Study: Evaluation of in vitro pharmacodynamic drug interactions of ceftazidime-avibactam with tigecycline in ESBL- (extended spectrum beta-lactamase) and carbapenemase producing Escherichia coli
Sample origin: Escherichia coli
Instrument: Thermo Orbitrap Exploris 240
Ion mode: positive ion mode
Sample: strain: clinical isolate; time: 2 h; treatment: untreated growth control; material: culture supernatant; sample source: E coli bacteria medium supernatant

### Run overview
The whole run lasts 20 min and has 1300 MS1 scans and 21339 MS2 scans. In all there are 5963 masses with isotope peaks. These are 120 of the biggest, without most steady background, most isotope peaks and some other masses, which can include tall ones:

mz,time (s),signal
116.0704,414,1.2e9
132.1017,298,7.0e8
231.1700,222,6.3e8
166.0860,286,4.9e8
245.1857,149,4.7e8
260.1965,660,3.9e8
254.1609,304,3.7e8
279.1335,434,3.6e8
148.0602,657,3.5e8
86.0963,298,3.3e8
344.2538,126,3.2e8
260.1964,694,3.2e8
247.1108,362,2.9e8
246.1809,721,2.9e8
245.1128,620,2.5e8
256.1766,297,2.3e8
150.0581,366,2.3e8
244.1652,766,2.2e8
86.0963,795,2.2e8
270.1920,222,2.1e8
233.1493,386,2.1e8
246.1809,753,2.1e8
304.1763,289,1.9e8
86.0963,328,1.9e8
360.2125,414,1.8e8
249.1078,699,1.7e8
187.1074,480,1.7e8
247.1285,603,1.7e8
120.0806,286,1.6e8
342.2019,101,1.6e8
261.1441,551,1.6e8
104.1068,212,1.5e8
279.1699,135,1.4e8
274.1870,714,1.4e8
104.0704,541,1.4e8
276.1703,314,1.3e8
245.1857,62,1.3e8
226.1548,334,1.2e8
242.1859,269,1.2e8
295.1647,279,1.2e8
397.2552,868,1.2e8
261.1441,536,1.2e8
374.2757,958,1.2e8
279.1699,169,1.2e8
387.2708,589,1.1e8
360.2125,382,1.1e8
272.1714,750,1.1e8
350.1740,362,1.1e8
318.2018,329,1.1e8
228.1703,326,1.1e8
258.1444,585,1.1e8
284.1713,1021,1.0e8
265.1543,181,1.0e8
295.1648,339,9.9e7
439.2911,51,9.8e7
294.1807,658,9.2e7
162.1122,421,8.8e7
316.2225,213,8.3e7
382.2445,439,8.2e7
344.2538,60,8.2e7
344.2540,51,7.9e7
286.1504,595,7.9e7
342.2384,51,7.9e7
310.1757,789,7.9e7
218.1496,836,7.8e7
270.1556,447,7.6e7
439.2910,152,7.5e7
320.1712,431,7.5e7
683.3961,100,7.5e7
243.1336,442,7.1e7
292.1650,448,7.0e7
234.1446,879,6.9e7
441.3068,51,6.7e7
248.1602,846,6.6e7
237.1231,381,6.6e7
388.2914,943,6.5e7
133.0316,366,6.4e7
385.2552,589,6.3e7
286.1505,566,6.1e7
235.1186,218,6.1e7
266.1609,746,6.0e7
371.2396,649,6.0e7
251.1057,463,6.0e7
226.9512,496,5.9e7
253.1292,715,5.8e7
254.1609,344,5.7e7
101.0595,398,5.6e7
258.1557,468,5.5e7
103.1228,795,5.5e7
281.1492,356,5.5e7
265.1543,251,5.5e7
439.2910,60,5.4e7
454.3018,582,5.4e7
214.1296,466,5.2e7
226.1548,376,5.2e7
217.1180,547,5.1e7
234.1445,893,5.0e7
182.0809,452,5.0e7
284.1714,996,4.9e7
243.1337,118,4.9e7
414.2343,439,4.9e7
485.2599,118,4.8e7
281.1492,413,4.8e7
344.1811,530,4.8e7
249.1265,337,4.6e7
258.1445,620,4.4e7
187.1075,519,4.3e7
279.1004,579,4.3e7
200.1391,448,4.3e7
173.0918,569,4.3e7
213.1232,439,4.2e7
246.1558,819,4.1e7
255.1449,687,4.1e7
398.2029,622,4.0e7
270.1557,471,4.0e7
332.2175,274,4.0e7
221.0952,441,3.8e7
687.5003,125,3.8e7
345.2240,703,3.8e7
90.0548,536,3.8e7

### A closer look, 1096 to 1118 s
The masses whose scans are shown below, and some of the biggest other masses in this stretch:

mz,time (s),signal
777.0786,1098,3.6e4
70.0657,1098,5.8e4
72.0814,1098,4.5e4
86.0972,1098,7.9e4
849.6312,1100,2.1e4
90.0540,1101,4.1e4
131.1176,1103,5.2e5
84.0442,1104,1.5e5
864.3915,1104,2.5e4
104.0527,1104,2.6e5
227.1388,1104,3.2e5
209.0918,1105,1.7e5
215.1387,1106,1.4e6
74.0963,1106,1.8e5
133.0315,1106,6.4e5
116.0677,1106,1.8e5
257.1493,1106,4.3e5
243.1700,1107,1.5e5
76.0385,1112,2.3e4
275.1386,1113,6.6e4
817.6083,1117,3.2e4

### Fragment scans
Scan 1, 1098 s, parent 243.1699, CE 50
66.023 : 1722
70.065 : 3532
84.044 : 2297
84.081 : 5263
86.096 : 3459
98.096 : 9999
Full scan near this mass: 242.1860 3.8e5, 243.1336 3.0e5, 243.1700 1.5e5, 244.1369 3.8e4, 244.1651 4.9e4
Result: Peaks explained: 98.096 C6H12N+, 86.096 C5H12N+, 84.081 C5H10N+, 70.065 C4H8N+. Ion formula C12H23N2O3+; adduct and structure open. Confidence 0.96.

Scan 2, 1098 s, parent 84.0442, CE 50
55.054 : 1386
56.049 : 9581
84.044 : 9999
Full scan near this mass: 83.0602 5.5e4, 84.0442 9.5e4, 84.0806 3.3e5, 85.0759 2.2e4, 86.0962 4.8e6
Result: Mass differences fit CO to 56.049. Likely formula C4H5NO ([M+H]+, ion C4H6NO+). Confidence 0.80. The spectrum may be mixed.

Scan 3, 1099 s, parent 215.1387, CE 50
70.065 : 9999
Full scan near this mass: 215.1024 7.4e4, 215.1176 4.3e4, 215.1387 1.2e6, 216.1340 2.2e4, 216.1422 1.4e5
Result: Likely formula C10H18N2O3 ([M+H]+, ion C10H19N2O3+). Confidence 0.99. Class: Carboxylic acids and derivatives.
Candidates for C10H18N2O3 [M+H]+, with the chance of each:
- 0.41 H-Pro-Val-OH, CC(C)C(NC(=O)C1CCCN1)C(=O)O
- 0.59 other

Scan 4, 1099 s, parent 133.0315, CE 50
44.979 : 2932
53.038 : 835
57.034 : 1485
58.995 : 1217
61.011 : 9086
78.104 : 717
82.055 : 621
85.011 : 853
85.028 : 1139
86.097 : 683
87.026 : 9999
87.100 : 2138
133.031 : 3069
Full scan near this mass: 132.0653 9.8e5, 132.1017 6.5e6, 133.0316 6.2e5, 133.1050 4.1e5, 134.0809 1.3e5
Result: Peaks explained: 87.026 C4H7S+, 85.028 C4H5O2+, 61.011 C2H5S+, 58.995 C2H3S+, 57.034 C3H5O+, 44.979 CHS+. Ion formula C5H9O2S+; adduct and structure open. Confidence 1.00.

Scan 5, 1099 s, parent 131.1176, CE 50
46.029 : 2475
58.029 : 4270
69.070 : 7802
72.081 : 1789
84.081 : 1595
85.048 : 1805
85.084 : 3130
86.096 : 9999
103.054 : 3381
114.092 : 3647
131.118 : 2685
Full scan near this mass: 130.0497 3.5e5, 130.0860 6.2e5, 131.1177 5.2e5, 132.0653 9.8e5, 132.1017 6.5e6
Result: Likely formula C6H14N2O ([M+H]+, ion C6H15N2O+). Confidence 0.97. Class: Carboxylic acids and derivatives.
Candidates for C6H14N2O [M+H]+, with the chance of each:
- 0.45 N-(5-aminopentyl)formamide, NCCCCCNC=O
- 0.55 other

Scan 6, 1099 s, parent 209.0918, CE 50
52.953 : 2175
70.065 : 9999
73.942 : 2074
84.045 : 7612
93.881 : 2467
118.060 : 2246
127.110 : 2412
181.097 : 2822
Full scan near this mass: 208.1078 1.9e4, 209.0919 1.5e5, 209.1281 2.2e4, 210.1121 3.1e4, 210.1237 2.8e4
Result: Assigned product ions: 181.097 C9H13N2O2+, 84.045 C4H6NO+, 70.065 C4H8N+. Ion formula C10H13N2O3+; adduct and structure open. Confidence 1.00. Class: Carboxylic acids and derivatives.
Candidates, with the chance of each:
- 0.21 1,7-diazatricyclo[7.3.0.03,7]dodecane-2,6,8-trione, O=C1C2CCC(=O)N2C(=O)C2CCCN12 as [M+H]+
- 0.10 Cyclo(Pro-Glu), O=C(O)CCC1NC(=O)C2CCCN2C1=O as [M+H-H2O]+
- 0.06 PyroGlu-Pro, O=C1CCC(C(=O)N2CCCC2C(=O)O)N1 as [M+H-H2O]+
- 0.63 other

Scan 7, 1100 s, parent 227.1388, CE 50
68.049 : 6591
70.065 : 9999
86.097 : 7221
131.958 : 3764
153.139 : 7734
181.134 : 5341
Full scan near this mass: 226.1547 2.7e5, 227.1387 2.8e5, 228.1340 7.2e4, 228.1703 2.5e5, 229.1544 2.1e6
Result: Fragments: 153.139 C9H17N2+, 86.097 C5H12N+, 70.065 C4H8N+. Likely formula C11H18N2O3 ([M+H]+, ion C11H19N2O3+). Confidence 0.92. Class: Carboxylic acids and derivatives.

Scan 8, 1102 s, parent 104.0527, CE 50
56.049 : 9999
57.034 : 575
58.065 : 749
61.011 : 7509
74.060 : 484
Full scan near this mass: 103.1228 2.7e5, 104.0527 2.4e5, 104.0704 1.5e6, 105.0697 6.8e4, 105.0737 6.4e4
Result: Assigned product ions: 61.011 C2H5S+, 56.049 C3H6N+. Ion formula C4H10NS+; adduct and structure open. Possibly formed in the source. Confidence 1.00.

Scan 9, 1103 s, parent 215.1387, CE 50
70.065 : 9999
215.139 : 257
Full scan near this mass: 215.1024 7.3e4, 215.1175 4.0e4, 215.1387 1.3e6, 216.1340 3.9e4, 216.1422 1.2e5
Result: Likely formula C10H18N2O3 ([M+H]+, ion C10H19N2O3+). Confidence 0.99. Class: Carboxylic acids and derivatives.
Candidates for C10H18N2O3 [M+H]+, with the chance of each:
- 0.41 H-Pro-Val-OH, CC(C)C(NC(=O)C1CCCN1)C(=O)O
- 0.59 other

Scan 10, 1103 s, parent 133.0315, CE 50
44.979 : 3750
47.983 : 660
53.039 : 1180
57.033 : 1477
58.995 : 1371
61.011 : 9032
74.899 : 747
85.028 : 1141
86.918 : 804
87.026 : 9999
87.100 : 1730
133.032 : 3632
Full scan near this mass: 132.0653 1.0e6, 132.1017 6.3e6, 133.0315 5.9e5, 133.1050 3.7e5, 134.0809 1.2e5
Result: Assigned ions: 87.026 C4H7S+, 61.011 C2H5S+. Ion formula C5H9O2S+; adduct and structure open. Confidence 1.00.

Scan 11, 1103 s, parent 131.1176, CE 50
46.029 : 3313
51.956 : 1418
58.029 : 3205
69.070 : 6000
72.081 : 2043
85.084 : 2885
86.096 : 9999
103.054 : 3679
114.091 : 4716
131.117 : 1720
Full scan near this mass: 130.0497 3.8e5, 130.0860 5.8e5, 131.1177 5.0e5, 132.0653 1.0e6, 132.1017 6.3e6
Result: Assigned ions: 114.091 C6H12NO+, 86.096 C5H12N+, 69.070 C5H9+, 46.029 CH4NO+. Likely formula C6H14N2O ([M+H]+, ion C6H15N2O+). Confidence 0.97. Class: Carboxylic acids and derivatives.
Candidates for C6H14N2O [M+H]+, with the chance of each:
- 0.45 N-(5-aminopentyl)formamide, NCCCCCNC=O
- 0.55 other

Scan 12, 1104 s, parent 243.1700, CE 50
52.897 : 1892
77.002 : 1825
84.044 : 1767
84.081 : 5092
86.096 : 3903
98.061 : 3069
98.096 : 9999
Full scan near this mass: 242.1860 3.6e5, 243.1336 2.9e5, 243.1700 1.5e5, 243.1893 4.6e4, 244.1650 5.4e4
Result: Assigned product ions: 98.096 C6H12N+, 98.061 C5H8NO+, 86.096 C5H12N+, 84.081 C5H10N+, 84.044 C4H6NO+. Ion formula C12H23N2O3+; adduct and structure open. Confidence 0.96.

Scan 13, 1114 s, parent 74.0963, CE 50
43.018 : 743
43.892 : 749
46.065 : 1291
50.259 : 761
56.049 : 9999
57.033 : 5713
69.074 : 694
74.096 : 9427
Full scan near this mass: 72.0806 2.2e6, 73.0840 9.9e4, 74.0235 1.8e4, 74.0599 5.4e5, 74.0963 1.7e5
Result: Ion formula probably C4H12N+. The spectrum may be mixed.

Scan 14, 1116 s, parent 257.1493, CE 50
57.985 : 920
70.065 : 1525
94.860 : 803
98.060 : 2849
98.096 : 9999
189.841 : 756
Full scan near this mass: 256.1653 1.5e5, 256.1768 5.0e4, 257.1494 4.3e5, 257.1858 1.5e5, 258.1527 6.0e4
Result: Peaks explained: 98.096 C6H12N+, 98.060 C5H8NO+, 70.065 C4H8N+. Likely formula C12H20N2O4 ([M+H]+, ion C12H21N2O4+). Confidence 0.73. Class: Carboxylic acids and derivatives.
Candidates for C12H20N2O4 [M+H]+, with the chance of each:
- 0.10 CCC(C)C(NC(=O)CN1CCCC1=O)C(=O)O
- 0.06 CC(C)CC(NC(=O)C1CCCN1C=O)C(=O)O (in silico)
- 0.05 CCC(C)C(NC(=O)C1CCCN1C=O)C(=O)O (in silico)
- 0.03 CC(C)CC(NC(=O)CN1CCCC1=O)C(=O)O
- 0.76 other

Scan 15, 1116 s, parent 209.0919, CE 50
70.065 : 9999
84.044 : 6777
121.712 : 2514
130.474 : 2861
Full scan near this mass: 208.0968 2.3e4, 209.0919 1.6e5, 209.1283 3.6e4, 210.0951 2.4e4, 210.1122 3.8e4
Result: Ion formula C10H13N2O3+; adduct and structure open. This scan alone may not settle the call. Confidence 0.97.
Candidates for C10H14N2O4 [M+H-H2O]+, with the chance of each:
- 0.14 PyroGlu-Pro, O=C1CCC(C(=O)N2CCCC2C(=O)O)N1
- 0.86 other

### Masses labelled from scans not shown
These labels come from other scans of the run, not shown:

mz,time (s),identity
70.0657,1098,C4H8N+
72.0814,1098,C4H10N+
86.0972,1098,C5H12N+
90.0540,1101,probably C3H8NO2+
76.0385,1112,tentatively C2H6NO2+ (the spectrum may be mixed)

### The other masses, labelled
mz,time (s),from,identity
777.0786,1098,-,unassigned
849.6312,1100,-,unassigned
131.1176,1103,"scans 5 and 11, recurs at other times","probably C6H14N2O [M+H]+ (perhaps background, or a peak's tail)"
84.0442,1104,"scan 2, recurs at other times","probably C4H5NO [M+H]+ (the spectrum may be mixed) (perhaps background, or a peak's tail)"
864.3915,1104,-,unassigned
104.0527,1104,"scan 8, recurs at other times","C4H10NS+ (perhaps background, or a peak's tail)"
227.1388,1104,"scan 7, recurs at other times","probably C11H18N2O3 [M+H]+ (perhaps background, or a peak's tail)"
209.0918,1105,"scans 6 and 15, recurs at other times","C10H13N2O3+ (perhaps background, or a peak's tail)"
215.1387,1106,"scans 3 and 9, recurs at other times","probably C10H18N2O3 [M+H]+ (perhaps background, or a peak's tail)"
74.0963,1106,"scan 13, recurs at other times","tentatively C4H12N+ (the spectrum may be mixed) (perhaps background, or a peak's tail)"
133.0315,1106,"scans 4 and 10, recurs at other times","C5H9O2S+ (perhaps background, or a peak's tail)"
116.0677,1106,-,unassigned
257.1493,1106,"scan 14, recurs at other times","probably C12H20N2O4 [M+H]+ (perhaps background, or a peak's tail)"
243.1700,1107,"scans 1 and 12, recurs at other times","C12H23N2O3+ (perhaps background, or a peak's tail)"
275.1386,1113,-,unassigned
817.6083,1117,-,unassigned